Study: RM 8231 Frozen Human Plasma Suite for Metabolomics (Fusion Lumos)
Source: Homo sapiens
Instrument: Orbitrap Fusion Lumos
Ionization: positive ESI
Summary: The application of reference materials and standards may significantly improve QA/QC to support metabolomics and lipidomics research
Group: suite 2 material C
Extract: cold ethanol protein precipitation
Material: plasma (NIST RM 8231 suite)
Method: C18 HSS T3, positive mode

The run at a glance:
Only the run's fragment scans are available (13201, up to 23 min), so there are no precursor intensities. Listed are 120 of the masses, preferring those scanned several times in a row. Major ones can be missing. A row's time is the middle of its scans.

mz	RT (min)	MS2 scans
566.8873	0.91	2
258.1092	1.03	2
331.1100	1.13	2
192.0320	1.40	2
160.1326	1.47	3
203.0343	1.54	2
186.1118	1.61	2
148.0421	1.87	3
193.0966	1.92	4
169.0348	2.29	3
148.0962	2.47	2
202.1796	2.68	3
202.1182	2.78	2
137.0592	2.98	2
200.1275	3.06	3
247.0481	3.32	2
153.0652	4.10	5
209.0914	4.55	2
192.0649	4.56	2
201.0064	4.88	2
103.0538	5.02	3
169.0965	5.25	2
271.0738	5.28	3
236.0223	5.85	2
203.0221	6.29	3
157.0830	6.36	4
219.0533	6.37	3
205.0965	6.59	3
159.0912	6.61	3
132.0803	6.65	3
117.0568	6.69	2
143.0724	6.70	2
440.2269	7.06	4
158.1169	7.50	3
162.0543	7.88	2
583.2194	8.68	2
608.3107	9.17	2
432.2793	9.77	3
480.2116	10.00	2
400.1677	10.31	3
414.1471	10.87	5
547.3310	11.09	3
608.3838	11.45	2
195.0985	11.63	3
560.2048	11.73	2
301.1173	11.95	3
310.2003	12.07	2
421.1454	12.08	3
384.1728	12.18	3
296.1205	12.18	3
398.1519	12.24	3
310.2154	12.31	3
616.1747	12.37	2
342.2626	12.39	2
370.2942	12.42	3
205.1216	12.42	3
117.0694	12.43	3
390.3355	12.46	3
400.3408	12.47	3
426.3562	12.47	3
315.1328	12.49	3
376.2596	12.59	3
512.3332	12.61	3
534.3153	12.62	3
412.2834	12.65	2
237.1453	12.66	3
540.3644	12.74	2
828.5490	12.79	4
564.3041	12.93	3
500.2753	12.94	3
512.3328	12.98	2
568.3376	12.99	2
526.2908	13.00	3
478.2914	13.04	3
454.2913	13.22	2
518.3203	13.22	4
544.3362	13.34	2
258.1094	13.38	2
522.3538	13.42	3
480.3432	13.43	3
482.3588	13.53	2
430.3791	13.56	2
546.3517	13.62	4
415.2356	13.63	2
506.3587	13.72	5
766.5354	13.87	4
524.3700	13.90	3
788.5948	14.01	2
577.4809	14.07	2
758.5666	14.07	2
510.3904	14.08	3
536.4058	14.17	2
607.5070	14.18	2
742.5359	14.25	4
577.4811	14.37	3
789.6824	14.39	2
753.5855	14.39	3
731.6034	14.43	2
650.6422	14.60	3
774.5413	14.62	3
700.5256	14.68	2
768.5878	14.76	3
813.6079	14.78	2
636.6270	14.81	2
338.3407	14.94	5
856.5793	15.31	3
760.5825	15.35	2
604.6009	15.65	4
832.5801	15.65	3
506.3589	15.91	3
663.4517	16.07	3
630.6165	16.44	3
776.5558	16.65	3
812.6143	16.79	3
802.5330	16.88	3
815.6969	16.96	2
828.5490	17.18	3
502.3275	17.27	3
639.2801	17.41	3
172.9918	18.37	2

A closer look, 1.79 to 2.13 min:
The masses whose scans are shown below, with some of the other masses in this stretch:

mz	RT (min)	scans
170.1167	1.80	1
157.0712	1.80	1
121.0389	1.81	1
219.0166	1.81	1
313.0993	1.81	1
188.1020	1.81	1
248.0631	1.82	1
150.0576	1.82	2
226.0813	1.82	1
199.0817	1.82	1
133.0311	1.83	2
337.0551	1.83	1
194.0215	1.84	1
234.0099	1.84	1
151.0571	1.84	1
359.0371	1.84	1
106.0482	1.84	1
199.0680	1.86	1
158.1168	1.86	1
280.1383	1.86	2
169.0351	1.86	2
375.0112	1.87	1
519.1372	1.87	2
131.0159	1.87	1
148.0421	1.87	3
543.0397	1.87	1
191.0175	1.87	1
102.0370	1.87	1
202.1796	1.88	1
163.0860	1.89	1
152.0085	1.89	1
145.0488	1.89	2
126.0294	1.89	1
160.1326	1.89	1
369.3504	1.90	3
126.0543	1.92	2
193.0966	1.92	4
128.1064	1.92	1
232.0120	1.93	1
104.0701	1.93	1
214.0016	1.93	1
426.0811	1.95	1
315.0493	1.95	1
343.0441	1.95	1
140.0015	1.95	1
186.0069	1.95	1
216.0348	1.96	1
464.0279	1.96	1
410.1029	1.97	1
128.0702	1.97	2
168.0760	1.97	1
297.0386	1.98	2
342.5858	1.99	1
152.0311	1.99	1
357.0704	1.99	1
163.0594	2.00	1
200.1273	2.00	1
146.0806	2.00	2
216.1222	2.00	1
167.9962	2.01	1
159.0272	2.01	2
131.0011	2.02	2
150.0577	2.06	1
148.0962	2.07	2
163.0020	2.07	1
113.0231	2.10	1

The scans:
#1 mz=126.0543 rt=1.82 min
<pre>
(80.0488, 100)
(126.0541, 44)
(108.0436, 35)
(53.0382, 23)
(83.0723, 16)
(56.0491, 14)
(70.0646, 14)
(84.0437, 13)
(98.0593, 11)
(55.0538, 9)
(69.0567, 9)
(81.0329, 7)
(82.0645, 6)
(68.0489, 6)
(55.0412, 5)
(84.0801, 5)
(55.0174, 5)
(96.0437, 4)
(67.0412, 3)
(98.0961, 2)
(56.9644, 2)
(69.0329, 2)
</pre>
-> Composition C6H8NO2+; not identified further.
Annotated peaks: m/z 53.0382 C4H5+; m/z 55.0174 C3H3O+; m/z 55.0538 C4H7+; m/z 56.0491 C3H6N+; m/z 68.0489 C4H6N+; m/z 70.0646 C4H8N+; m/z 80.0488 C5H6N+; m/z 81.0329 C5H5O+; m/z 82.0645 C5H8N+; m/z 84.0437 C4H6NO+; m/z 96.0437 C5H6NO+; m/z 98.0593 C5H8NO+; m/z 108.0436 C6H6NO+; m/z 126.0541 precursor

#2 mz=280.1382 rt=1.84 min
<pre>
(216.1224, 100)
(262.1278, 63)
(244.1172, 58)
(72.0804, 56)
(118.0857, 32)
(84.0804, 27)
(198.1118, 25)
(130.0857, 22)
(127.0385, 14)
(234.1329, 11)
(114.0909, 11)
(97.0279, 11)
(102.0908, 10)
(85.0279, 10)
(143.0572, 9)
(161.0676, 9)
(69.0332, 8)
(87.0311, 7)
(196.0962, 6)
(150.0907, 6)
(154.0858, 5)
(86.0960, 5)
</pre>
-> Likely formula C11H21NO7 ([M+H]+, ion C11H22NO7+). Likely class: Carboxylic acids and derivatives.
Annotated peaks: m/z 69.0332 C4H5O+; m/z 72.0804 C4H10N+; m/z 84.0804 C5H10N+; m/z 85.0279 C4H5O2+; m/z 86.0960 C5H12N+; m/z 97.0279 C5H5O2+; m/z 102.0908 C5H12NO+; m/z 114.0909 C6H12NO+; m/z 118.0857 C5H12NO2+; m/z 127.0385 C6H7O3+; m/z 130.0857 C6H12NO2+; m/z 150.0907 C9H12NO+; m/z 154.0858 C8H12NO2+; m/z 196.0962 C10H14NO3+; m/z 198.1118 C10H16NO3+; m/z 216.1224 C10H18NO4+; m/z 234.1329 C10H20NO5+; m/z 244.1172 C11H18NO5+
Candidates for C11H21NO7 [M+H]+, with the chance of each: CC(C)C(NCC(=O)C(O)C(O)C(O)CO)C(=O)O 0.22; N-(1-Deoxy-1-fructosyl)valine, CC(C)C(NCC1(O)OC(CO)C(O)C1O)C(=O)O 0.20; N-(1-deoxy-fructopyranos-1-yl)-valine betaine, CC(C)C(NCC1(O)OCC(O)C(O)C1O)C(=O)O 0.19; CC(C)C(NC(C=O)C(O)C(O)C(O)CO)C(=O)O 0.08; other 0.31

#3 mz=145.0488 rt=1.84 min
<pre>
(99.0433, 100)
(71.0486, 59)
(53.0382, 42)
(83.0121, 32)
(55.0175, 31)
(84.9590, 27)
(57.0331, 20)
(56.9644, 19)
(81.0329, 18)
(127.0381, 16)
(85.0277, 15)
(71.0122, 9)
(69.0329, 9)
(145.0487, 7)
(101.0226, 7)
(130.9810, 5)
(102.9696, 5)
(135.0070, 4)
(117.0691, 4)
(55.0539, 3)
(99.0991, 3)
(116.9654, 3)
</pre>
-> Composition C6H9O4+; not identified further.
Annotated peaks: m/z 53.0382 C4H5+; m/z 55.0175 C3H3O+; m/z 57.0331 C3H5O+; m/z 69.0329 C4H5O+; m/z 71.0122 C3H3O2+; m/z 71.0486 C4H7O+; m/z 81.0329 C5H5O+; m/z 83.0121 C4H3O2+; m/z 85.0277 C4H5O2+; m/z 99.0433 C5H7O2+; m/z 101.0226 C4H5O3+; m/z 127.0381 C6H7O3+; m/z 145.0487 precursor

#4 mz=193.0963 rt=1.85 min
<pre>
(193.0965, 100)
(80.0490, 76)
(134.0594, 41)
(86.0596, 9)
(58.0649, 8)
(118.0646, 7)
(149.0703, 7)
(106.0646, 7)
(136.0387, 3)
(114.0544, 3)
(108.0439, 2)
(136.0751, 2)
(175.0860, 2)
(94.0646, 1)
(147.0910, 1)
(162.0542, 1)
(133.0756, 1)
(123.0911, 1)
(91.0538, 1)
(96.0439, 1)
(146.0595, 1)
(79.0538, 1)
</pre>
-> Level 2: 3-Hydroxycotinine | C10H12N2O2 | [M+H]+ | CN1C(=O)C(O)CC1c1cccnc1. (Organoheterocyclic compounds / Pyridines and derivatives).
Annotated peaks: m/z 58.0649 C3H8N+; m/z 80.0490 C5H6N+ (*c1cccnc1); m/z 86.0596 C4H8NO+; m/z 94.0646 C6H8N+; m/z 96.0439 C5H6NO+; m/z 106.0646 C7H8N+; m/z 108.0439 C6H6NO+; m/z 114.0544 C5H8NO2+ (*C1CC(O)C(=O)N1C); m/z 118.0646 C8H8N+; m/z 123.0911 C7H11N2+; m/z 133.0756 C8H9N2+; m/z 134.0594 C8H8NO+; m/z 136.0387 C7H6NO2+; m/z 136.0751 C8H10NO+; m/z 147.0910 C9H11N2+; m/z 149.0703 C8H9N2O+; m/z 162.0542 C9H8NO2+; m/z 175.0860 C10H11N2O+; m/z 193.0965 precursor

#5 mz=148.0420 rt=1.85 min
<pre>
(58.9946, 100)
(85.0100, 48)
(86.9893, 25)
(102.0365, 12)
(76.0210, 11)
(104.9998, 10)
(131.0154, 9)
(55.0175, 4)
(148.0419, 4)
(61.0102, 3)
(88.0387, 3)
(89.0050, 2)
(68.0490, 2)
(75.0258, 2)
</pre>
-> Composition C5H10NO2S+; not identified further. Likely class: Carboxylic acids and derivatives.
Annotated peaks: m/z 58.9946 C2H3S+; m/z 76.0210 C2H6NS+; m/z 85.0100 C4H5S+; m/z 86.9893 C3H3OS+; m/z 102.0365 C4H8NS+; m/z 104.9998 C3H5O2S+; m/z 131.0154 C5H7O2S+; m/z 148.0419 precursor

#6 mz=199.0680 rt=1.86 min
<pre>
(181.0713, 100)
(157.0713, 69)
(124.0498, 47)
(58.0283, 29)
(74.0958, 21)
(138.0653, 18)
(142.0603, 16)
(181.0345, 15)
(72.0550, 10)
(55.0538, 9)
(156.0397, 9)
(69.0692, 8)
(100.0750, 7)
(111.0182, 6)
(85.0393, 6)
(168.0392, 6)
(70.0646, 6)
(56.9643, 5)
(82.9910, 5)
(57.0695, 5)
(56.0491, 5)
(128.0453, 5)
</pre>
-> By mass alone: 168.0392 C6H6N3O3+, 142.0603 C5H8N3O2+, 124.0498 C5H6N3O+, 100.0750 C5H10NO+, 85.0393 C3H5N2O+, 74.0958 C4H12N+, 70.0646 C4H8N+, 58.0283 C2H4NO+.

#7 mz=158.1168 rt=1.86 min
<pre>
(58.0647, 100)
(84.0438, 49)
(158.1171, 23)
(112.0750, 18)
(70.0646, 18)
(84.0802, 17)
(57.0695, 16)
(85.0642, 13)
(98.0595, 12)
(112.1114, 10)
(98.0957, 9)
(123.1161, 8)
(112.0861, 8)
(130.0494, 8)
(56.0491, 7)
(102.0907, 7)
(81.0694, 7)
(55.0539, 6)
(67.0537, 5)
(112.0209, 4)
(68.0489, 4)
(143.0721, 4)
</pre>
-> Best ion formula, uncertain: C8H16NO2+.
Annotated peaks: m/z 55.0539 C4H7+; m/z 56.0491 C3H6N+; m/z 57.0695 C4H9+; m/z 58.0647 C3H8N+; m/z 67.0537 C5H7+; m/z 68.0489 C4H6N+; m/z 70.0646 C4H8N+; m/z 81.0694 C6H9+; m/z 84.0438 C4H6NO+; m/z 84.0802 C5H10N+; m/z 85.0642 C5H9O+; m/z 98.0595 C5H8NO+; m/z 98.0957 C6H12N+; m/z 102.0907 C5H12NO+; m/z 112.0750 C6H10NO+; m/z 112.1114 C7H14N+; m/z 158.1171 precursor

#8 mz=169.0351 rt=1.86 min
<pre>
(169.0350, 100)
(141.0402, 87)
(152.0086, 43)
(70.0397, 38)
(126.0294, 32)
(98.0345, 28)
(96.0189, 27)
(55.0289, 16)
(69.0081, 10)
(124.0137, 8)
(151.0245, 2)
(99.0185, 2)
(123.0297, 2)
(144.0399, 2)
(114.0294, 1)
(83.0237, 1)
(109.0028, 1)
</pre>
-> Neutral formula C5H4N4O3 ([M+H]+); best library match Uric acid, SMILES O=c1[nH]c(=O)c2[nH]c(=O)[nH]c2[nH]1. Class: Organoheterocyclic compounds > Imidazopyrimidines.
Annotated peaks: m/z 55.0289 C2H3N2+; m/z 69.0081 C2HN2O+; m/z 96.0189 C3H2N3O+; m/z 98.0345 C3H4N3O+; m/z 99.0185 C3H3N2O2+; m/z 109.0028 C4HN2O2+; m/z 123.0297 C4H3N4O+; m/z 124.0137 C4H2N3O2+; m/z 126.0294 C4H4N3O2+; m/z 141.0402 C4H5N4O2+; m/z 151.0245 C5H3N4O2+; m/z 169.0350 precursor

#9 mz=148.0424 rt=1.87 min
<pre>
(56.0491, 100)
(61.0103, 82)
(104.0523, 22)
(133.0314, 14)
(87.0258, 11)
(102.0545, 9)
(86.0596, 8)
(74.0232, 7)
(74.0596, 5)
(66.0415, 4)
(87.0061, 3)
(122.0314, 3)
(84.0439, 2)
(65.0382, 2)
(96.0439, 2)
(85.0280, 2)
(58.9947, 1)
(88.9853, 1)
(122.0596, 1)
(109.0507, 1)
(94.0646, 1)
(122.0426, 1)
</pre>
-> Composition C5H10NO2S+; not identified further.
Annotated peaks: m/z 56.0491 C3H6N+; m/z 61.0103 C2H5S+; m/z 74.0232 C2H4NO2+; m/z 74.0596 C3H8NO+; m/z 86.0596 C4H8NO+; m/z 87.0258 C4H7S+; m/z 102.0545 C4H8NO2+; m/z 104.0523 C4H10NS+
Candidates for C5H11NO3S [M+H-H2O]+, with the chance of each: Methionine sulfoxide, C[S+]([O-])CCC(N)C(=O)O 0.11; [(1S)-1-carboxy-3-methylsulfanylpropyl]-oxidoazanium, CSCCC([NH2+][O-])C(=O)O 0.06; 2-amino-4-methylsulfanylbutaneperoxoic acid, CSCCC(N)C(=O)OO 0.06; other 0.77

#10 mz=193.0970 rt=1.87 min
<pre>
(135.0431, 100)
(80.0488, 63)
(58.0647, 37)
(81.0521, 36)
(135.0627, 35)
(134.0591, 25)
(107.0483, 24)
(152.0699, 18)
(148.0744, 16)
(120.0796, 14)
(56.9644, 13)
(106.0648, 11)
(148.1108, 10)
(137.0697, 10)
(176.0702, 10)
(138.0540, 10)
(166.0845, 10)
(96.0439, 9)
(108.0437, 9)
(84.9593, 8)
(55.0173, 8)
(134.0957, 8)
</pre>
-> Composition C10H13N2O2+; not identified further.
Annotated peaks: m/z 55.0173 C3H3O+; m/z 58.0647 C3H8N+; m/z 80.0488 C5H6N+; m/z 96.0439 C5H6NO+; m/z 106.0648 C7H8N+; m/z 107.0483 C7H7O+; m/z 108.0437 C6H6NO+; m/z 120.0796 C8H10N+; m/z 134.0591 C8H8NO+; m/z 134.0957 C9H12N+; m/z 135.0431 C8H7O2+; m/z 138.0540 C7H8NO2+; m/z 148.0744 C9H10NO+; m/z 152.0699 C8H10NO2+; m/z 166.0845 C9H12NO2+; m/z 176.0702 C10H10NO2+

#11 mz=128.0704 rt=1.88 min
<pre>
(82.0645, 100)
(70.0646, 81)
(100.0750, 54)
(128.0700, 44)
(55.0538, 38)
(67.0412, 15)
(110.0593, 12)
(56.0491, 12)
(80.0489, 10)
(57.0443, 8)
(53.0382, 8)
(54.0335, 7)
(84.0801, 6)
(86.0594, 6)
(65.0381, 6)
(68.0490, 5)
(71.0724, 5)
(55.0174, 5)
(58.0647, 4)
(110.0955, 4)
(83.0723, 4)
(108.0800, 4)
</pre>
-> Composition C6H10NO2+; not identified further.
Annotated peaks: m/z 53.0382 C4H5+; m/z 54.0335 C3H4N+; m/z 55.0174 C3H3O+; m/z 55.0538 C4H7+; m/z 56.0491 C3H6N+; m/z 58.0647 C3H8N+; m/z 65.0381 C5H5+; m/z 68.0490 C4H6N+; m/z 70.0646 C4H8N+; m/z 80.0489 C5H6N+; m/z 82.0645 C5H8N+; m/z 84.0801 C5H10N+; m/z 86.0594 C4H8NO+; m/z 100.0750 C5H10NO+; m/z 110.0593 C6H8NO+; m/z 128.0700 precursor

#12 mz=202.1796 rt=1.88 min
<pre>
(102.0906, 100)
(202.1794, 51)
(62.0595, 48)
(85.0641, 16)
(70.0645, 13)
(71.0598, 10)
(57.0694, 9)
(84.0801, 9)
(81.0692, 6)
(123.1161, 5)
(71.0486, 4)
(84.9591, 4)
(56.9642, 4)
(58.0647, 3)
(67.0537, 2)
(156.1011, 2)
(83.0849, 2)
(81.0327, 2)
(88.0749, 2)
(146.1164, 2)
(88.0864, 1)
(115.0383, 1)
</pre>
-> Putatively 4-Hydroxy-1-(2-hydroxyethyl)-2,2,6,6-tetramethylpiperidine (C11H23NO2, [M+H]+): CC1(C)CC(O)CC(C)(C)N1CCO.
Annotated peaks: m/z 57.0694 C4H9+; m/z 58.0647 C3H8N+; m/z 62.0595 C2H8NO+; m/z 67.0537 C5H7+; m/z 81.0692 C6H9+; m/z 83.0849 C6H11+; m/z 84.0801 C5H10N+ tetrahydropyridinium (piperidine type); m/z 85.0641 C5H9O+; m/z 88.0749 C4H10NO+; m/z 102.0906 C5H12NO+; m/z 123.1161 C9H15+; m/z 146.1164 C7H16NO2+; m/z 202.1794 precursor

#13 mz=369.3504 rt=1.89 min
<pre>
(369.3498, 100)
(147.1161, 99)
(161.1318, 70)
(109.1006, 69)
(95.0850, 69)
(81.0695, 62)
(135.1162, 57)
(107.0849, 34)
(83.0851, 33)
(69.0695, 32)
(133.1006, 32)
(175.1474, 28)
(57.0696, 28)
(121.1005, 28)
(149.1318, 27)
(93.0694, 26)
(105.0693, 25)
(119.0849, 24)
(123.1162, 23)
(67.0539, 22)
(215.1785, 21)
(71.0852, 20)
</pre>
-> Composition C27H45+; not identified further. Likely class: Steroids and steroid derivatives.
Annotated peaks: m/z 57.0696 C4H9+; m/z 67.0539 C5H7+; m/z 69.0695 C5H9+; m/z 71.0852 C5H11+; m/z 81.0695 C6H9+; m/z 83.0851 C6H11+; m/z 93.0694 C7H9+; m/z 95.0850 C7H11+; m/z 105.0693 C8H9+; m/z 107.0849 C8H11+; m/z 109.1006 C8H13+; m/z 119.0849 C9H11+; m/z 121.1005 C9H13+; m/z 123.1162 C9H15+; m/z 133.1006 C10H13+; m/z 135.1162 C10H15+; m/z 147.1161 C11H15+; m/z 149.1318 C11H17+; m/z 161.1318 C12H17+; m/z 175.1474 C13H19+; m/z 215.1785 C16H23+; m/z 369.3498 precursor

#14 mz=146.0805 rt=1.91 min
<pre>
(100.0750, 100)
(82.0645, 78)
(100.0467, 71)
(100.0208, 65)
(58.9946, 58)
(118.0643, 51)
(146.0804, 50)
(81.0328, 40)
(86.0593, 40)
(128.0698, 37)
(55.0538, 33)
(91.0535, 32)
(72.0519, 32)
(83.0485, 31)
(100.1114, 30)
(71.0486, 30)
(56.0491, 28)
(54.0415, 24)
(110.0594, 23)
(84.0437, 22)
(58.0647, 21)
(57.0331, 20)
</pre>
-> Composition C6H12NO3+; not identified further.
Annotated peaks: m/z 55.0538 C4H7+; m/z 56.0491 C3H6N+; m/z 57.0331 C3H5O+; m/z 58.0647 C3H8N+; m/z 71.0486 C4H7O+; m/z 81.0328 C5H5O+; m/z 82.0645 C5H8N+; m/z 83.0485 C5H7O+; m/z 84.0437 C4H6NO+; m/z 86.0593 C4H8NO+; m/z 100.0750 C5H10NO+; m/z 110.0594 C6H8NO+; m/z 128.0698 C6H10NO2+; m/z 146.0804 precursor

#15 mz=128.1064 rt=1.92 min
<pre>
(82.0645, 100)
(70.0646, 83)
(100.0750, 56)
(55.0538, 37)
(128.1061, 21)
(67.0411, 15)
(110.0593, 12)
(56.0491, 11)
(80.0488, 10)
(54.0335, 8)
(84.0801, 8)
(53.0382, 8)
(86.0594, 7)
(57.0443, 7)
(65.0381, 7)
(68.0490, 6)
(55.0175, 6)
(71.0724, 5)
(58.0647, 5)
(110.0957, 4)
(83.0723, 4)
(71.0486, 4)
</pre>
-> Composition C7H14NO+; not identified further.
Annotated peaks: m/z 53.0382 C4H5+; m/z 54.0335 C3H4N+; m/z 55.0175 C3H3O+; m/z 55.0538 C4H7+; m/z 56.0491 C3H6N+; m/z 58.0647 C3H8N+; m/z 65.0381 C5H5+; m/z 68.0490 C4H6N+; m/z 70.0646 C4H8N+; m/z 80.0488 C5H6N+; m/z 82.0645 C5H8N+; m/z 84.0801 C5H10N+; m/z 86.0594 C4H8NO+; m/z 100.0750 C5H10NO+; m/z 128.1061 precursor

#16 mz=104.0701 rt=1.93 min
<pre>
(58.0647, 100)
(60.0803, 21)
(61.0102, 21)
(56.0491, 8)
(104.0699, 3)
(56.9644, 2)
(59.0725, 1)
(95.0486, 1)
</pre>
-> Likely formula C4H9NO2 ([M+H]+, ion C4H10NO2+). Likely class: Carboxylic acids and derivatives.
Annotated peaks: m/z 56.0491 C3H6N+; m/z 58.0647 C3H8N+; m/z 60.0803 C3H10N+; m/z 104.0699 precursor
Candidates for C4H9NO2 [M+H]+, with the chance of each: 2-aminobutyric acid, CCC(N)C(=O)O 0.10; N-Ethylglycine, CCNCC(=O)O 0.03; Dimethylglycine, CN(C)CC(=O)O 0.03; other 0.84

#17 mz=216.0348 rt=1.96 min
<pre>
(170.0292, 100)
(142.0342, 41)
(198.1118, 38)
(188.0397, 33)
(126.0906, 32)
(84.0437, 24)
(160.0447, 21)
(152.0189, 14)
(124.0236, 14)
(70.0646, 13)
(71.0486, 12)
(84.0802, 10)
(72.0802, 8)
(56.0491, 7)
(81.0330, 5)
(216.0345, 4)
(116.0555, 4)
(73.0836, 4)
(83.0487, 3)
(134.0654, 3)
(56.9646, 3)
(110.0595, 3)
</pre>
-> Mass differences fit CO to 188.0397, CH2O2 to 170.0292, CH2O2 + H2O to 152.0189, C2H2O3 to 142.0342.

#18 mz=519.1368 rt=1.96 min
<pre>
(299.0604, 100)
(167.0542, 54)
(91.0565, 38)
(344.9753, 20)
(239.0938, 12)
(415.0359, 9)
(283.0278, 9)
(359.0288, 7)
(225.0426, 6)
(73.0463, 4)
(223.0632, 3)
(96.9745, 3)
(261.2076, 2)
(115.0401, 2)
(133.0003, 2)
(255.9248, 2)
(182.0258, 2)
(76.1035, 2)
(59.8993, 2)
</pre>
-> Reads as siloxane background ion.

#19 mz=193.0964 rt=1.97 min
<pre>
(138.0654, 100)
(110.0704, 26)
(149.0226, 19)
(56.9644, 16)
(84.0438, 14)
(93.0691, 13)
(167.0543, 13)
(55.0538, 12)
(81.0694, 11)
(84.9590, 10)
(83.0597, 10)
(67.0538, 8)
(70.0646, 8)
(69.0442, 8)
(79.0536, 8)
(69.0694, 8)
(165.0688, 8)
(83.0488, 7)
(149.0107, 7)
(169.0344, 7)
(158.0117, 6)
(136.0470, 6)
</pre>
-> Best ion formula, uncertain: C10H13N2O2+. This scan alone may not settle the call. Much of the strong signal is not assigned to this ion.

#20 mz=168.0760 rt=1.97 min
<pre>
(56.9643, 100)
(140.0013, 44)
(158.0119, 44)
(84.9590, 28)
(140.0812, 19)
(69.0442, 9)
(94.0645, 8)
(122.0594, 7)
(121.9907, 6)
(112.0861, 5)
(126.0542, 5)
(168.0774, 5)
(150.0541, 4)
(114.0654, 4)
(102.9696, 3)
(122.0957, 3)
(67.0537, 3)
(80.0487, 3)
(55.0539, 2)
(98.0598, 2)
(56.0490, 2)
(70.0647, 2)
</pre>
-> Best ion formula, uncertain: C7H10N3O2+. This scan alone may not settle the call. Much of the strong signal is not assigned to this ion.

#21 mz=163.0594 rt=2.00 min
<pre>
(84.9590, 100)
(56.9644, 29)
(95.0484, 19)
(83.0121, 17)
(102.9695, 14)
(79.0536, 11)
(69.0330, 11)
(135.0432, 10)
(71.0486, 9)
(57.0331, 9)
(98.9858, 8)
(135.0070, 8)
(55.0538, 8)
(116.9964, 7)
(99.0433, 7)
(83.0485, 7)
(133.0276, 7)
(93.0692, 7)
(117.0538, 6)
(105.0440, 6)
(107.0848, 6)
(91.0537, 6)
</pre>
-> Best ion formula, uncertain: C6H11O5+. Much of the strong signal is not assigned to this ion.

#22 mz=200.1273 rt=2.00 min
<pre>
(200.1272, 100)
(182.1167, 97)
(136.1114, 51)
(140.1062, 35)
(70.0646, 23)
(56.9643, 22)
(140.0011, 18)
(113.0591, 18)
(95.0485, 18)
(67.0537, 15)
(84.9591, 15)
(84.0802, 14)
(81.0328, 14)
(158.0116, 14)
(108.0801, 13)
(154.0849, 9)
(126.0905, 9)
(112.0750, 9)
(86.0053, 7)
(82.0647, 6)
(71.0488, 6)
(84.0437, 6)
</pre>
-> Composition C10H18NO3+; not identified further.
Annotated peaks: m/z 67.0537 C5H7+; m/z 70.0646 C4H8N+; m/z 71.0488 C4H7O+; m/z 81.0328 C5H5O+; m/z 82.0647 C5H8N+; m/z 84.0437 C4H6NO+; m/z 84.0802 C5H10N+; m/z 95.0485 C6H7O+; m/z 108.0801 C7H10N+; m/z 112.0750 C6H10NO+; m/z 113.0591 C6H9O2+; m/z 126.0905 C7H12NO+; m/z 136.1114 C9H14N+; m/z 140.1062 C8H14NO+; m/z 154.0849 C8H12NO2+; m/z 182.1167 C10H16NO2+; m/z 200.1272 precursor

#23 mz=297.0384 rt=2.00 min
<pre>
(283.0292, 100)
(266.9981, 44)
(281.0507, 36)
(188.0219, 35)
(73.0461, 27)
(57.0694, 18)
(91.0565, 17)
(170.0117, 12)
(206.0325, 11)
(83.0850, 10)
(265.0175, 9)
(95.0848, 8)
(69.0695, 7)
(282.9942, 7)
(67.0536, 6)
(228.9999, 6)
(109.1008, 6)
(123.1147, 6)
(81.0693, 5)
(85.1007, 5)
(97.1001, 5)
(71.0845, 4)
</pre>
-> Reads as calcium adduct ion (CaC10H13N2O6+). This scan alone may not settle the call.

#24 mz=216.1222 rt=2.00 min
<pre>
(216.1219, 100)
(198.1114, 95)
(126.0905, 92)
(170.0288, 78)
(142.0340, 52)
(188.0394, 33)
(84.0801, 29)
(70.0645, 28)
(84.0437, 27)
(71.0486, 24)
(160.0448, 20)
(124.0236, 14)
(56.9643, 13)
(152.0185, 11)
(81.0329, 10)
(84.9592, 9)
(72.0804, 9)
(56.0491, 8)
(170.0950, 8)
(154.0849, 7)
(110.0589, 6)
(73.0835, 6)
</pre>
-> Best ion formula, uncertain: C10H18NO4+.
Annotated peaks: m/z 56.0491 C3H6N+; m/z 70.0645 C4H8N+; m/z 71.0486 C4H7O+; m/z 72.0804 C4H10N+; m/z 81.0329 C5H5O+; m/z 84.0437 C4H6NO+; m/z 84.0801 C5H10N+; m/z 110.0589 C6H8NO+; m/z 126.0905 C7H12NO+; m/z 154.0849 C8H12NO2+; m/z 198.1114 C10H16NO3+; m/z 216.1219 precursor

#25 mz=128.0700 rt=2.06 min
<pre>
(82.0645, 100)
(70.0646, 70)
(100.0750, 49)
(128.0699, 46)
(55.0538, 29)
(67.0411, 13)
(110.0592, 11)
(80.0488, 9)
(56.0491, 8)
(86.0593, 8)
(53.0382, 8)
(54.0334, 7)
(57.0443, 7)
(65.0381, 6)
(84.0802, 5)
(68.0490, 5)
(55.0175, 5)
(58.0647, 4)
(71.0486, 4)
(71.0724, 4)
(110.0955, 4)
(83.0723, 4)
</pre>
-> Composition C6H10NO2+; not identified further.
Annotated peaks: m/z 53.0382 C4H5+; m/z 54.0334 C3H4N+; m/z 55.0175 C3H3O+; m/z 55.0538 C4H7+; m/z 56.0491 C3H6N+; m/z 58.0647 C3H8N+; m/z 65.0381 C5H5+; m/z 68.0490 C4H6N+; m/z 70.0646 C4H8N+; m/z 80.0488 C5H6N+; m/z 82.0645 C5H8N+; m/z 84.0802 C5H10N+; m/z 86.0593 C4H8NO+; m/z 100.0750 C5H10NO+; m/z 110.0592 C6H8NO+; m/z 128.0699 precursor

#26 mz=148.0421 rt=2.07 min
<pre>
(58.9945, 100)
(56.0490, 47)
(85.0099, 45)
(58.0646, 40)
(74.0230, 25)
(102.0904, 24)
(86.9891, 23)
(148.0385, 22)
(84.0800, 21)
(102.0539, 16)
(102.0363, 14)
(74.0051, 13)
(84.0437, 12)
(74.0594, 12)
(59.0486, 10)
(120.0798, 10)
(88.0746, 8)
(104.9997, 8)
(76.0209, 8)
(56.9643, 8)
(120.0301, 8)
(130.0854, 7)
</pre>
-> Composition C5H10NO2S+; not identified further.
Annotated peaks: m/z 56.0490 C3H6N+; m/z 58.0646 C3H8N+; m/z 58.9945 C2H3S+; m/z 59.0486 C3H7O+; m/z 74.0051 C2H4NS+; m/z 74.0230 C2H4NO2+; m/z 74.0594 C3H8NO+; m/z 76.0209 C2H6NS+; m/z 84.0437 C4H6NO+; m/z 84.0800 C5H10N+; m/z 85.0099 C4H5S+; m/z 86.9891 C3H3OS+; m/z 88.0746 C4H10NO+; m/z 102.0363 C4H8NS+; m/z 102.0539 C4H8NO2+; m/z 104.9997 C3H5O2S+

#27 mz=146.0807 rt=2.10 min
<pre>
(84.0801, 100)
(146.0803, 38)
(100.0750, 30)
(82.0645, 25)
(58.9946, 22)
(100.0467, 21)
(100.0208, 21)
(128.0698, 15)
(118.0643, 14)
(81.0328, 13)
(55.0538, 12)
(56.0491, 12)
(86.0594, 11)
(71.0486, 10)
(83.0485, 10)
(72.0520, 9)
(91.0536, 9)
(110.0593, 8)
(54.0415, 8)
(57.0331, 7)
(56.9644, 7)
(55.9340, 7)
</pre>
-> Likely formula C6H11NO3 ([M+H]+, ion C6H12NO3+).
Annotated peaks: m/z 55.0538 C4H7+; m/z 56.0491 C3H6N+; m/z 57.0331 C3H5O+; m/z 71.0486 C4H7O+; m/z 81.0328 C5H5O+; m/z 82.0645 C5H8N+; m/z 83.0485 C5H7O+; m/z 84.0801 C5H10N+; m/z 86.0594 C4H8NO+; m/z 100.0750 C5H10NO+; m/z 110.0593 C6H8NO+; m/z 128.0698 C6H10NO2+; m/z 146.0803 precursor

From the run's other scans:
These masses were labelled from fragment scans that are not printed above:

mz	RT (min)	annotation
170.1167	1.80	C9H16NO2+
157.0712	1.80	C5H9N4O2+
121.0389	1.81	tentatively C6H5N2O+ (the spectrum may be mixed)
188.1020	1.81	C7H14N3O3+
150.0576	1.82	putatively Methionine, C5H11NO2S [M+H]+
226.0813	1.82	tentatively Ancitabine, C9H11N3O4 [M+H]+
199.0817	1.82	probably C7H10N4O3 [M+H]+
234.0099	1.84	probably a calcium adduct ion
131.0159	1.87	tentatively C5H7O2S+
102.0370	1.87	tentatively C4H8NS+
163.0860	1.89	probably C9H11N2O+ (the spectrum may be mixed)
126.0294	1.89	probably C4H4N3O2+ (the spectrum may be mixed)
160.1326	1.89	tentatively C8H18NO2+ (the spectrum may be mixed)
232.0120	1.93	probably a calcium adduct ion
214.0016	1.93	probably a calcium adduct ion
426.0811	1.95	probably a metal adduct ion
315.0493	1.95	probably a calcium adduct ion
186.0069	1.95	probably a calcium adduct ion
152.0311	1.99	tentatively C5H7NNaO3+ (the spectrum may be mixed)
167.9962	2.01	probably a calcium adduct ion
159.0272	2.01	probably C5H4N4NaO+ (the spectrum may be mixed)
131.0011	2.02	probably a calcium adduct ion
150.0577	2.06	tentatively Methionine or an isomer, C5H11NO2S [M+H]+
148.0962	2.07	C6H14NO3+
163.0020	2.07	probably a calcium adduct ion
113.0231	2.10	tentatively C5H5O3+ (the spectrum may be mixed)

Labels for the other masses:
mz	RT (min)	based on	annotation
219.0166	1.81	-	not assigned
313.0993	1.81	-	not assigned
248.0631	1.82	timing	probably [M+Na]+ of the molecule that gives 226.0813 (tentatively Ancitabine)
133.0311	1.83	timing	probably [M+H-NH3]+ of the molecule that gives 150.0576 (putatively Methionine)
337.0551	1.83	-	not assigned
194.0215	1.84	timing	probably [M+2Na-H]+ of the molecule that gives 150.0576 (putatively Methionine)
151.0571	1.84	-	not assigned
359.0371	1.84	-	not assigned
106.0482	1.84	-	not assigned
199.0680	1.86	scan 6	not assigned
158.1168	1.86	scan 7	tentatively C8H16NO2+
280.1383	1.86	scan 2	probably C11H21NO7 [M+H]+
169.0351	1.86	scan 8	putatively Uric acid, C5H4N4O3 [M+H]+
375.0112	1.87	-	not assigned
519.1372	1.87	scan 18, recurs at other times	probably a siloxane background ion (perhaps background, or a peak's tail)
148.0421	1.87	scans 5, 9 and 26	C5H10NO2S+
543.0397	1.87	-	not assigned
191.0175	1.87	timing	probably [M+Na]+ of the molecule that gives 169.0351 (putatively Uric acid)
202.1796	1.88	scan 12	putatively 4-Hydroxy-1-(2-hydroxyethyl)-2,2,6,6-tetramethylpiperidine, C11H23NO2 [M+H]+, usually a lab contaminant
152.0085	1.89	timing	probably [M+H-NH3]+ of the molecule that gives 169.0351 (putatively Uric acid)
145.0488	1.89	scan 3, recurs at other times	C6H9O4+ (perhaps background, or a peak's tail)
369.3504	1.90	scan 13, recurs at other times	C27H45+ (perhaps background, or a peak's tail)
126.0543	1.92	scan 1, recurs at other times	C6H8NO2+ (perhaps background, or a peak's tail)
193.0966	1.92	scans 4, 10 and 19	putatively 3-Hydroxycotinine, C10H12N2O2 [M+H]+
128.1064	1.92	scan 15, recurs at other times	C7H14NO+ (perhaps background, or a peak's tail)
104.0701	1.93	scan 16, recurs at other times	probably C4H9NO2 [M+H]+ (perhaps background, or a peak's tail)
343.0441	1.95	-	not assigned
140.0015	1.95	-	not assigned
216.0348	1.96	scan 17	not assigned
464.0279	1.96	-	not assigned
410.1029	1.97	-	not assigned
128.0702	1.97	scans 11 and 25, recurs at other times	C6H10NO2+ (perhaps background, or a peak's tail)
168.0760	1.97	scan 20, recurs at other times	tentatively C7H10N3O2+ (the spectrum may be mixed) (perhaps background, or a peak's tail)
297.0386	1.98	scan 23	probably a calcium adduct ion
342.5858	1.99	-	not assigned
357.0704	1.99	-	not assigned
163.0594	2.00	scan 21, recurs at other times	tentatively C6H11O5+ (the spectrum may be mixed) (perhaps background, or a peak's tail)
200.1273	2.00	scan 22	C10H18NO3+
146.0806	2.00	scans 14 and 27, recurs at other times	probably C6H11NO3 [M+H]+ (perhaps background, or a peak's tail)
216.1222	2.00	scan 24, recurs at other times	tentatively C10H18NO4+ (perhaps background, or a peak's tail)

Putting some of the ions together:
- At 1.82 min, 3 masses probably come from one molecule, putatively Methionine (C5H11NO2S): 150.0576 [M+H]+, 194.0215 [M+2Na-H]+ and 133.0311 [M+H-NH3]+.
- At 1.82 min, 2 masses probably come from one molecule, tentatively Ancitabine (C9H11N3O4): 226.0813 [M+H]+ and 248.0631 [M+Na]+.
- At 1.86 min, 3 masses probably come from one molecule, putatively Uric acid (C5H4N4O3): 169.0351 [M+H]+, 191.0175 [M+Na]+ and 152.0085 [M+H-NH3]+.